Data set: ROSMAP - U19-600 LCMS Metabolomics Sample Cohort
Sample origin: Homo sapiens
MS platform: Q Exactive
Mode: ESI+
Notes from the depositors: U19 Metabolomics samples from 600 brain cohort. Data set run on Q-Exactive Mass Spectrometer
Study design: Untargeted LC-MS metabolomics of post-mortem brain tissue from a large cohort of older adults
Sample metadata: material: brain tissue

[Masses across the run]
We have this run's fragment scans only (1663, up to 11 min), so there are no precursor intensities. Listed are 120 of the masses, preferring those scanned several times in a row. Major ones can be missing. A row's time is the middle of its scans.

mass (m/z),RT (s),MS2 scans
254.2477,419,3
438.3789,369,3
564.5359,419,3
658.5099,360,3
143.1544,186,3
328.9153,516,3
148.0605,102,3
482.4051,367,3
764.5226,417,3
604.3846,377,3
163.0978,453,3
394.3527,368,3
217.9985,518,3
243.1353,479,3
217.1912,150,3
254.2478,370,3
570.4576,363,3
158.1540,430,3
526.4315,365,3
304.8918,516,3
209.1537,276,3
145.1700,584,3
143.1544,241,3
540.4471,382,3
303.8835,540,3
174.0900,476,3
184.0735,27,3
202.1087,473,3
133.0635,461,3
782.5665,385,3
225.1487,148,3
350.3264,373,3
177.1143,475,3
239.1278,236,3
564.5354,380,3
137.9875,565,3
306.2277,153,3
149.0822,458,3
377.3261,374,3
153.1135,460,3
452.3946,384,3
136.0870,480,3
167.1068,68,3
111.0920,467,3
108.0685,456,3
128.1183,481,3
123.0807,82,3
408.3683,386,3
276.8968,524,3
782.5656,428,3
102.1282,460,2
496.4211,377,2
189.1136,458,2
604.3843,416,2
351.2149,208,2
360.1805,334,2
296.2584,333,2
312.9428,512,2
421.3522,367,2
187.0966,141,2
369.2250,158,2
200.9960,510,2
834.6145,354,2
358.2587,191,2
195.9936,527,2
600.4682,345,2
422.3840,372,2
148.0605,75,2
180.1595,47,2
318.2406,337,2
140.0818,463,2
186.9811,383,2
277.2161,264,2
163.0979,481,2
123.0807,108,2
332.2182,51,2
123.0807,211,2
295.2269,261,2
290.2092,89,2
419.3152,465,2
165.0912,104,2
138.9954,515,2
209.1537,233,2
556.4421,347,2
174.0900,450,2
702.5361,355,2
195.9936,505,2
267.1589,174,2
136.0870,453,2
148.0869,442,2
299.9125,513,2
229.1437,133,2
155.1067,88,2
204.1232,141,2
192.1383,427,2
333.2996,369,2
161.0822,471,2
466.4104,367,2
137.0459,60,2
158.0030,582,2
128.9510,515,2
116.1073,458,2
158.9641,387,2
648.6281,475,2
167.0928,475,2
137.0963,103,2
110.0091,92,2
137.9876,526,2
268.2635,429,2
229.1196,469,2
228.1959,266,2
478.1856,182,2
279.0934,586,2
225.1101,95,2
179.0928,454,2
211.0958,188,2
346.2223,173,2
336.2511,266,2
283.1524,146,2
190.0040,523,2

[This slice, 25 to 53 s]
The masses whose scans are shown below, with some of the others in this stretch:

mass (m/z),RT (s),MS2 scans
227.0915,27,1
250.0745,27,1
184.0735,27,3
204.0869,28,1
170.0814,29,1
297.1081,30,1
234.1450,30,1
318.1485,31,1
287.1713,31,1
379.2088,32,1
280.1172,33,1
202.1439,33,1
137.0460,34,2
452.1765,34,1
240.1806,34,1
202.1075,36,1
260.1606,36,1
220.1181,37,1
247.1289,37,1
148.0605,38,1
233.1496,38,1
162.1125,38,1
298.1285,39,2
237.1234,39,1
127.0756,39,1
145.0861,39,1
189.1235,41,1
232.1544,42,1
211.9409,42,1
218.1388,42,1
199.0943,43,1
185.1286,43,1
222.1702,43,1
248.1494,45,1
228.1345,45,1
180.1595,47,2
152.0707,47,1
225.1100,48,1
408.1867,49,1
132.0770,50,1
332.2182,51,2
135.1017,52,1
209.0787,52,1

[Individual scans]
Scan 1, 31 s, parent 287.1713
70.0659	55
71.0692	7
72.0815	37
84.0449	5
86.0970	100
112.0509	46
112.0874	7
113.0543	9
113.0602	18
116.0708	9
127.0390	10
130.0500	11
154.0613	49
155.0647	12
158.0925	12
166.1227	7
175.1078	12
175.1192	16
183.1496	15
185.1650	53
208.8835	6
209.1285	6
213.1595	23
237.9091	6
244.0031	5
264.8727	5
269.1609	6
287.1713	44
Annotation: C12H23N4O4+; most likely C12H22N4O4 as [M+H]+. No structure assigned. Confidence 0.90.
Peak assignments: 70.0659: C4H8N+; 72.0815: C4H10N+; 84.0449: C4H6NO+; 86.0970: C5H12N+; 112.0509: C4H6N3O+; 112.0874: C5H10N3+; 113.0602: C6H9O2+; 116.0708: C5H10NO2+; 127.0390: C6H7O3+; 130.0500: C5H8NO3+; 154.0613: C6H8N3O2+; 158.0925: C6H12N3O2+; 166.1227: C10H16NO+; 175.1078: C7H15N2O3+; 175.1192: C6H15N4O2+; 183.1496: C10H19N2O+; 185.1650: C10H21N2O+; 209.1285: C11H17N2O2+ (loss of CH6N2O2); 213.1595: C11H21N2O2+ (loss of CH2N2O2); 269.1609: C12H21N4O3+ (loss of H2O); 287.1713: C12H23N4O4+ precursor

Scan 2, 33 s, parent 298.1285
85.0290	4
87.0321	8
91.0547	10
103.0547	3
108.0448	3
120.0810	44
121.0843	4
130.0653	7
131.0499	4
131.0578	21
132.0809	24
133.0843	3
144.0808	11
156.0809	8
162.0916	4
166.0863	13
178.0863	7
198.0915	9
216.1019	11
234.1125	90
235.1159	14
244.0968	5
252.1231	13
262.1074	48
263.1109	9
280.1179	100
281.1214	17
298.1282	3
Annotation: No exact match. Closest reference: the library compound, O=CC(NC(Cc1ccccc1)C(=O)O)C(O)C(O)C(O)CO ([M+H]+ 328.1391), shifted by -30.0106 (-CH2O). Formula C14H19NO6, [M+H]+. The link is tentative.
Peak assignments: 85.0290: C4H5O2+; 91.0547: C7H7+; 103.0547: C8H7+; 120.0810: C8H10N+; 130.0653: C9H8N+; 131.0499: C9H7O+; 132.0809: C9H10N+; 144.0808: C10H10N+; 156.0809: C11H10N+; 162.0916: C10H12NO+; 166.0863: C9H12NO2+; 178.0863: C10H12NO2+; 198.0915: C13H12NO+; 216.1019: C13H14NO2+; 234.1125: C13H16NO3+ (loss of CH2O2 + H2O); 244.0968: C14H14NO3+ (loss of 3 H2O); 252.1231: C13H18NO4+ (loss of CH2O2); 262.1074: C14H16NO4+ (loss of 2 H2O); 280.1179: C14H18NO5+ (loss of H2O); 298.1282: C14H20NO6+ precursor

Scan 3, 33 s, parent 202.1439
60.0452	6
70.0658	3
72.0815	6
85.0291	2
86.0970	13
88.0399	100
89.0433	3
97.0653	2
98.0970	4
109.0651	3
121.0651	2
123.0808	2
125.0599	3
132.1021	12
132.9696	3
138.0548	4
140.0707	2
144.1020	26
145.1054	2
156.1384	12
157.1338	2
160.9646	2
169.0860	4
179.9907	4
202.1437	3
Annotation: C10H20NO3+; most likely C10H19NO3 as [M+H]+. No structure assigned. Confidence 0.98.
Peak assignments: 60.0452: C2H6NO+; 72.0815: C4H10N+; 86.0970: C5H12N+; 88.0399: C3H6NO2+; 132.1021: C6H14NO2+ (loss of C4H6O); 144.1020: C7H14NO2+ (loss of C3H6O); 156.1384: C9H18NO+ (loss of CH2O2); 202.1437: C10H20NO3+ precursor
Ranked candidates for C10H19NO3 [M+H]+: CC(=O)CCNC(CC(C)C)C(=O)O (in silico): 0.17; not listed: 0.83

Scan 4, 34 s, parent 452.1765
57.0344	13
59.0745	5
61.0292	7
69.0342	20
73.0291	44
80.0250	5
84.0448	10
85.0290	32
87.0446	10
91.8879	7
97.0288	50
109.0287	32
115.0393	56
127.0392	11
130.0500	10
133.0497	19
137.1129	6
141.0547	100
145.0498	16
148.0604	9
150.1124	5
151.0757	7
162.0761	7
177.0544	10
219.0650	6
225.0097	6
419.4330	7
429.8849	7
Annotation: The ion is C18H30NO12+. Confidence 1.00. Class: Organooxygen compounds.
Peak assignments: 57.0344: C3H5O+; 61.0292: C2H5O2+; 69.0342: C4H5O+; 73.0291: C3H5O2+; 85.0290: C4H5O2+; 87.0446: C4H7O2+; 97.0288: C5H5O2+; 109.0287: C6H5O2+; 115.0393: C5H7O3+; 127.0392: C6H7O3+; 133.0497: C5H9O4+; 141.0547: C7H9O3+; 145.0498: C6H9O4+; 150.1124: C6H16NO3+; 151.0757: C9H11O2+; 162.0761: C6H12NO4+; 177.0544: C10H9O3+; 219.0650: C12H11O4+

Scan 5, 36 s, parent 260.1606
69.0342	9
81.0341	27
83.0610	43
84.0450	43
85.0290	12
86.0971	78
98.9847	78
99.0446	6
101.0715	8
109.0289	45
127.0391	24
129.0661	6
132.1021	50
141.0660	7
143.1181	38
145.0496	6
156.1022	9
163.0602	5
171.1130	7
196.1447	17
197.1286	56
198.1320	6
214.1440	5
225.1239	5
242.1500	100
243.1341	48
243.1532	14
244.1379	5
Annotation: C11H22N3O4+; most likely C11H21N3O4 as [M+H]+. No structure assigned. Confidence 0.99.
Peak assignments: 69.0342: C4H5O+; 81.0341: C5H5O+; 83.0610: C4H7N2+; 84.0450: C4H6NO+; 85.0290: C4H5O2+; 86.0971: C5H12N+; 99.0446: C5H7O2+; 101.0715: C4H9N2O+; 109.0289: C6H5O2+; 127.0391: C6H7O3+; 129.0661: C5H9N2O2+; 132.1021: C6H14NO2+; 141.0660: C6H9N2O2+; 143.1181: C7H15N2O+; 145.0496: C6H9O4+; 156.1022: C8H14NO2+; 171.1130: C8H15N2O2+ (loss of C3H7NO2); 196.1447: C10H18N3O+ (loss of CH2O2 + H2O); 197.1286: C10H17N2O2+ (loss of CH5NO2); 225.1239: C11H17N2O3+ (loss of H2O + NH3); 242.1500: C11H20N3O3+ (loss of H2O); 243.1341: C11H19N2O4+ (loss of NH3)
Ranked candidates for C11H21N3O4 [M+H]+: Gln-Leu, CC(C)CC(NC(=O)C(N)CCC(N)=O)C(=O)O: 0.15; not listed: 0.85

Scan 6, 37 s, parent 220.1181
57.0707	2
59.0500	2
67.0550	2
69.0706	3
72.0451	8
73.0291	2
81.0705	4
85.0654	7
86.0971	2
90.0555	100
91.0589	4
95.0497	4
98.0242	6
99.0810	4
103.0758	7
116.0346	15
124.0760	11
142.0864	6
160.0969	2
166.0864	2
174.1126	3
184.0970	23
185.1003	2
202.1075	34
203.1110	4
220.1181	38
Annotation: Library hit: pantothenic acid; C9H17NO5; [M+H]+; CC(C)(CO)C(O)C(=O)NCCC(=O)O.
Peak assignments: 57.0707: C4H9+; 59.0500: C3H7O+; 67.0550: C5H7+; 69.0706: C5H9+; 72.0451: C3H6NO+; 73.0291: C3H5O2+; 85.0654: C5H9O+; 86.0971: C5H12N+; 90.0555: C3H8NO2+; 95.0497: C6H7O+; 98.0242: C4H4NO2+; 103.0758: C5H11O2+; 116.0346: C4H6NO3+; 124.0760: C7H10NO+; 142.0864: C7H12NO2+ (loss of C2H6O3); 160.0969: C7H14NO3+ (loss of C2H4O2); 166.0864: C9H12NO2+ (loss of 3 H2O); 174.1126: C8H16NO3+ (loss of CH2O2); 184.0970: C9H14NO3+ (loss of 2 H2O); 202.1075: C9H16NO4+ (loss of H2O); 220.1181: C9H18NO5+ precursor

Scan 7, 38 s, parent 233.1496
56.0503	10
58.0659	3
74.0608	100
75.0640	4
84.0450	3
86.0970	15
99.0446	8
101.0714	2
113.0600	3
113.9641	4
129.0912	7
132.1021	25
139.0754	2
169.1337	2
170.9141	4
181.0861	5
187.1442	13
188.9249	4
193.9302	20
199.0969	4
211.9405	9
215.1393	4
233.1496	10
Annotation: C10H21N2O4+; most likely C10H20N2O4 as [M+H]+. No structure assigned. Confidence 0.97. Class: Carboxylic acids and derivatives.
Peak assignments: 56.0503: C3H6N+; 74.0608: C3H8NO+; 86.0970: C5H12N+; 99.0446: C5H7O2+; 129.0912: C7H13O2+; 132.1021: C6H14NO2+; 187.1442: C9H19N2O2+ (loss of CH2O2); 233.1496: C10H21N2O4+ precursor
Ranked candidates for C10H20N2O4 [M+H]+: Thr-Ile, CCC(C)C(NC(=O)C(N)C(C)O)C(=O)O: 0.07; Threonylleucine, CC(C)CC(NC(=O)C(N)C(C)O)C(=O)O: 0.06; not listed: 0.87

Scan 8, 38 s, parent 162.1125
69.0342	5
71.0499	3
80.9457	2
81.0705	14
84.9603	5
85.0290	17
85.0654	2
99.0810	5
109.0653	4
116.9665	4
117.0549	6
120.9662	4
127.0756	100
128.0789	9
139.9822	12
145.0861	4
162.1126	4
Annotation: C7H16NO3+; most likely C7H12O3 as [M+NH4]+. No structure assigned. Confidence 0.96.
Peak assignments: 69.0342: C4H5O+; 81.0705: C6H9+; 85.0290: C4H5O2+; 99.0810: C6H11O+ (loss of CH5NO2); 109.0653: C7H9O+ (loss of 2 H2O + NH3); 117.0549: C5H9O3+ (loss of C2H7N); 127.0756: C7H11O2+ (loss of H2O + NH3); 145.0861: C7H13O3+ (loss of NH3); 162.1126: C7H16NO3+ precursor

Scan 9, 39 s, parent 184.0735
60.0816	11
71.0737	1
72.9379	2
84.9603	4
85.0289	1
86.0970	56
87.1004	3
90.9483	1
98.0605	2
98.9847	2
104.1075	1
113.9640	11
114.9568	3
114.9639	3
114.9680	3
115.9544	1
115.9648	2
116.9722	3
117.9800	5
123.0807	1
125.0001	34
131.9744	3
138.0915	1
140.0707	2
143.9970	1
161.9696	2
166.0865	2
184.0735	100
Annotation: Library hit: Phosphocholine; C5H14NO4P; [M+H]+; OP(=O)([O-])OCC[N+](C)(C)C.
Peak assignments: 60.0816: C3H10N+ protonated trimethylamine; 86.0970: C5H12N+ (loss of H3PO4); 98.9847: H4O4P+ (loss of C5H11N); 125.0001: C2H6O4P+ (loss of C3H9N); 184.0735: C5H15NO4P+ precursor

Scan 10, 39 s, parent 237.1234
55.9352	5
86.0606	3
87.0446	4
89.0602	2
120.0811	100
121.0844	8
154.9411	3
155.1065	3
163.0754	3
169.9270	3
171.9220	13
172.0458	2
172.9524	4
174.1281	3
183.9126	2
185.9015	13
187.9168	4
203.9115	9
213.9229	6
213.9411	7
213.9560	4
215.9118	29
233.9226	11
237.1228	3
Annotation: C12H17N2O3+; most likely C12H16N2O3 as [M+H]+. No structure assigned. Confidence 0.97.
Peak assignments: 120.0811: C8H10N+; 237.1228: C12H17N2O3+ precursor

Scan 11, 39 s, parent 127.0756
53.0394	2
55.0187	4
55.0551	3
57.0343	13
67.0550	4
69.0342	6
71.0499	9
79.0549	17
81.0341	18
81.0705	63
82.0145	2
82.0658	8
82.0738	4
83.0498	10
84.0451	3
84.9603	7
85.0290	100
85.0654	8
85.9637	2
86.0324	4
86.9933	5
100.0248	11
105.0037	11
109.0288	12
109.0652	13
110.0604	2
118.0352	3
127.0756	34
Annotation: Elutes with scan 8, and together they fit one molecule, C7H12O3, as [M+NH4]+ there and [M+H-H2O]+ here. So this ion is probably C7H11O2+.
Peak assignments: 57.0343: C3H5O+ (loss of C4H6O); 69.0342: C4H5O+ (loss of C3H6O); 71.0499: C4H7O+ (loss of C3H4O); 79.0549: C6H7+ (loss of CH4O2); 81.0341: C5H5O+ (loss of C2H6O); 81.0705: C6H9+ (loss of CH2O2); 83.0498: C5H7O+ (loss of C2H4O); 85.0290: C4H5O2+ (loss of C3H6); 85.0654: C5H9O+ (loss of C2H2O); 109.0652: C7H9O+ (loss of H2O); 127.0756: C7H11O2+ precursor

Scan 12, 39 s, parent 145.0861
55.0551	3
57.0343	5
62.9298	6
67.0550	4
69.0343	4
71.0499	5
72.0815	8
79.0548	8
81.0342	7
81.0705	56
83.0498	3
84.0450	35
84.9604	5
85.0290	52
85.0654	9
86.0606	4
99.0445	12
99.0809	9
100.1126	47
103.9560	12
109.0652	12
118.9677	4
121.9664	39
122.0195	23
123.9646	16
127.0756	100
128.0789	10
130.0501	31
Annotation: Appears at about the same time as scan 8, and together they fit one molecule, C7H12O3, as [M+NH4]+ there and [M+H]+ here. That would make the ion C7H13O3+.
Peak assignments: 57.0343: C3H5O+ (loss of C4H8O2); 67.0550: C5H7+ (loss of C2H6O3); 71.0499: C4H7O+ (loss of C3H6O2); 79.0548: C6H7+; 81.0342: C5H5O+; 81.0705: C6H9+ (loss of CH2O2 + H2O); 85.0290: C4H5O2+ (loss of C3H8O); 85.0654: C5H9O+ (loss of C2H4O2); 99.0445: C5H7O2+ (loss of C2H6O); 99.0809: C6H11O+ (loss of CH2O2); 109.0652: C7H9O+ (loss of 2 H2O); 127.0756: C7H11O2+ (loss of H2O)

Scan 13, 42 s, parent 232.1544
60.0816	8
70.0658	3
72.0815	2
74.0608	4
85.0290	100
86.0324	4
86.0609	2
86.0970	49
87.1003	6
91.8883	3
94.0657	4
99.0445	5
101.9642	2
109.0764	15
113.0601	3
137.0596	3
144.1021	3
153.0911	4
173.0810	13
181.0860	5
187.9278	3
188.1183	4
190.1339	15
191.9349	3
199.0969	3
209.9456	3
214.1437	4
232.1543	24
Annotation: [M+H]+ of CAR 4:0, C11H21NO4 (rule-based lipid annotation).
Peak assignments: 60.0816: C3H10N+; 85.0290: C4H5O2+; 86.0970: C5H12N+; 99.0445: C5H7O2+; 173.0810: C8H13O4+ (loss of C3H9N); 232.1543: C11H22NO4+ precursor

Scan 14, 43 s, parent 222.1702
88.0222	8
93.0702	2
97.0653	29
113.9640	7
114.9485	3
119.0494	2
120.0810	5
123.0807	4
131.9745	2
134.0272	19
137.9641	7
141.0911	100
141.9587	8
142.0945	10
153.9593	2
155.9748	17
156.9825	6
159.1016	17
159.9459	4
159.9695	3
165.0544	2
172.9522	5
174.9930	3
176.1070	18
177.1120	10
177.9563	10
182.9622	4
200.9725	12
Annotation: C10H24NO4+; most likely C10H20O4 as [M+NH4]+. No structure assigned. Confidence 0.98.
Peak assignments: 97.0653: C6H9O+; 141.0911: C8H13O2+; 159.1016: C8H15O3+; 177.1120: C8H17O4+ (loss of C2H7N)

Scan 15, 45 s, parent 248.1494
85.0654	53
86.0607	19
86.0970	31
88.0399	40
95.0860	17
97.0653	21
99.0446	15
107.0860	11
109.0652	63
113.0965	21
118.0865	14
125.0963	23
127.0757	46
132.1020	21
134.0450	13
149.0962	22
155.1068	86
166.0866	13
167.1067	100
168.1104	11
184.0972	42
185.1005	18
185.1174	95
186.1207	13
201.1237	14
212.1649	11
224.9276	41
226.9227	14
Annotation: The ion is C11H22NO5+. Confidence 0.99.
Peak assignments: 85.0654: C5H9O+; 95.0860: C7H11+; 97.0653: C6H9O+; 99.0446: C5H7O2+; 107.0860: C8H11+; 109.0652: C7H9O+; 113.0965: C7H13O+; 125.0963: C8H13O+; 127.0757: C7H11O2+; 149.0962: C10H13O+; 155.1068: C9H15O2+ (loss of C2H7NO3); 166.0866: C9H12NO2+; 167.1067: C10H15O2+; 184.0972: C9H14NO3+; 185.1174: C10H17O3+ (loss of CH5NO2)

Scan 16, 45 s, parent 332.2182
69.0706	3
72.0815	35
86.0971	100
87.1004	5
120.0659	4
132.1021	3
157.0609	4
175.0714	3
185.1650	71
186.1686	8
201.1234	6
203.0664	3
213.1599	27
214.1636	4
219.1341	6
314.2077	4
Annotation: C15H30N3O5+; most likely C15H29N3O5 as [M+H]+. No structure assigned. Confidence 0.98.
Peak assignments: 72.0815: C4H10N+; 86.0971: C5H12N+; 120.0659: C4H10NO3+; 157.0609: C6H9N2O3+; 185.1650: C10H21N2O+; 201.1234: C9H17N2O3+; 213.1599: C11H21N2O2+; 219.1341: C9H19N2O4+; 314.2077: C15H28N3O4+ (loss of H2O)
Ranked candidates for C15H29N3O5 [M+H]+: Leu-Val-Thr, CC(C)CC(N)C(=O)NC(C(=O)NC(C(=O)O)C(C)O)C(C)C: 0.09; Ile-Val-Thr, CCC(C)C(N)C(=O)NC(C(=O)NC(C(=O)O)C(C)O)C(C)C: 0.03; not listed: 0.88

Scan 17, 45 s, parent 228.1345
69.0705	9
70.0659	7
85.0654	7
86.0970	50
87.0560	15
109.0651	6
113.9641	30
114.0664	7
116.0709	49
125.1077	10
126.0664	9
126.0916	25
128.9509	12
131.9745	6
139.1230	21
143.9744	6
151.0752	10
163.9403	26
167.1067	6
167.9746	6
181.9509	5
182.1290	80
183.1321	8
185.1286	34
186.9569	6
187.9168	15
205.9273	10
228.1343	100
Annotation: C10H18N3O3+; most likely C10H17N3O3 as [M+H]+. No structure assigned. Confidence 0.93.
Peak assignments: 69.0705: C5H9+; 70.0659: C4H8N+; 85.0654: C5H9O+; 86.0970: C5H12N+; 87.0560: C3H7N2O+; 109.0651: C7H9O+; 114.0664: C4H8N3O+; 116.0709: C5H10NO2+; 125.1077: C7H13N2+; 126.0664: C5H8N3O+; 126.0916: C7H12NO+; 139.1230: C8H15N2+ (loss of C2H3NO3); 151.0752: C9H11O2+ (loss of CH7N3O); 182.1290: C9H16N3O+ (loss of CH2O2); 185.1286: C9H17N2O2+ (loss of HNCO); 228.1343: C10H18N3O3+ precursor

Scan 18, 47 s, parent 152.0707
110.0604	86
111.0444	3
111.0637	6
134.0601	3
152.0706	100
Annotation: The ion is C8H10NO2+. Confidence 1.00.
Peak assignments: 110.0604: C6H8NO+ (loss of C2H2O); 152.0706: C8H10NO2+ precursor

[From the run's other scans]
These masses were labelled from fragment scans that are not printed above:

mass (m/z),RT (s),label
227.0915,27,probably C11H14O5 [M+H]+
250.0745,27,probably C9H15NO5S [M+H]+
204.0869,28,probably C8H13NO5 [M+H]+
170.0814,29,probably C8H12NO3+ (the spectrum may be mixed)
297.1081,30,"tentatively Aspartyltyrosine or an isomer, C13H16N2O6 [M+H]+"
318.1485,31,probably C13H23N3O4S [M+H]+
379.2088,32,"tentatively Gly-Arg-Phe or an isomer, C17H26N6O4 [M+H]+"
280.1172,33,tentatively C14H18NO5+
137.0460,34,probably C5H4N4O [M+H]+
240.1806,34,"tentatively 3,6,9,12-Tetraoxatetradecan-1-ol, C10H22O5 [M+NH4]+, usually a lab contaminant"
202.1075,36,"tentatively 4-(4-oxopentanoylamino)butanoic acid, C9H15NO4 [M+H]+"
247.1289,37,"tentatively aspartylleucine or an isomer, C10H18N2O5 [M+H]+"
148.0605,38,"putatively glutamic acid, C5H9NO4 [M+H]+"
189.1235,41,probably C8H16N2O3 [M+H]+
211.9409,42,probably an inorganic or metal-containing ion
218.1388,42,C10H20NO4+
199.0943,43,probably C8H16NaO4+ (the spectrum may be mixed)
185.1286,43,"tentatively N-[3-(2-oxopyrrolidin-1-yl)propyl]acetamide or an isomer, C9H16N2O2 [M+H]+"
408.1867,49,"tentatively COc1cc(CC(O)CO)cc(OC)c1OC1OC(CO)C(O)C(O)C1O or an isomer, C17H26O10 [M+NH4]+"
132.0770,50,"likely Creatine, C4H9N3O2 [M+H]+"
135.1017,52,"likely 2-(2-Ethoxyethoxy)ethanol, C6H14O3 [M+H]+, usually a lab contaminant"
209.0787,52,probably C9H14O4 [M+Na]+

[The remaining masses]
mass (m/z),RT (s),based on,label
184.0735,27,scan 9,"putatively Phosphocholine, C5H14NO4P [M+H]+"
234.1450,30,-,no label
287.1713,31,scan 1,probably C12H22N4O4 [M+H]+
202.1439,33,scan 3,probably C10H19NO3 [M+H]+
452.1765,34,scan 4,C18H30NO12+
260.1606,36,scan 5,probably C11H21N3O4 [M+H]+
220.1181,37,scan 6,"putatively pantothenic acid, C9H17NO5 [M+H]+"
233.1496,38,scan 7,probably C10H20N2O4 [M+H]+
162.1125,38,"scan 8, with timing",probably [M+NH4]+ of the molecule that gives 145.0861 (C7H12O3)
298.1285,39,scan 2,probably C14H19NO6 [M+H]+
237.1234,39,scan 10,probably C12H16N2O3 [M+H]+
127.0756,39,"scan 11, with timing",probably [M+H-H2O]+ of the molecule that gives 145.0861 (C7H12O3)
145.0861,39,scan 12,probably C7H12O3 [M+H]+
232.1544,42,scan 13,"CAR 4:0, C11H21NO4 [M+H]+"
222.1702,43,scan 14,probably C10H20O4 [M+NH4]+
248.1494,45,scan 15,C11H22NO5+
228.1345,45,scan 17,probably C10H17N3O3 [M+H]+
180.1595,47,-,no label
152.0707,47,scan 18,C8H10NO2+
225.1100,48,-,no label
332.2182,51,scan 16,probably C15H29N3O5 [M+H]+

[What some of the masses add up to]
- At 39 s, 3 masses probably come from one molecule, C7H12O3: 145.0861 [M+H]+, 162.1125 [M+NH4]+ and 127.0756 [M+H-H2O]+.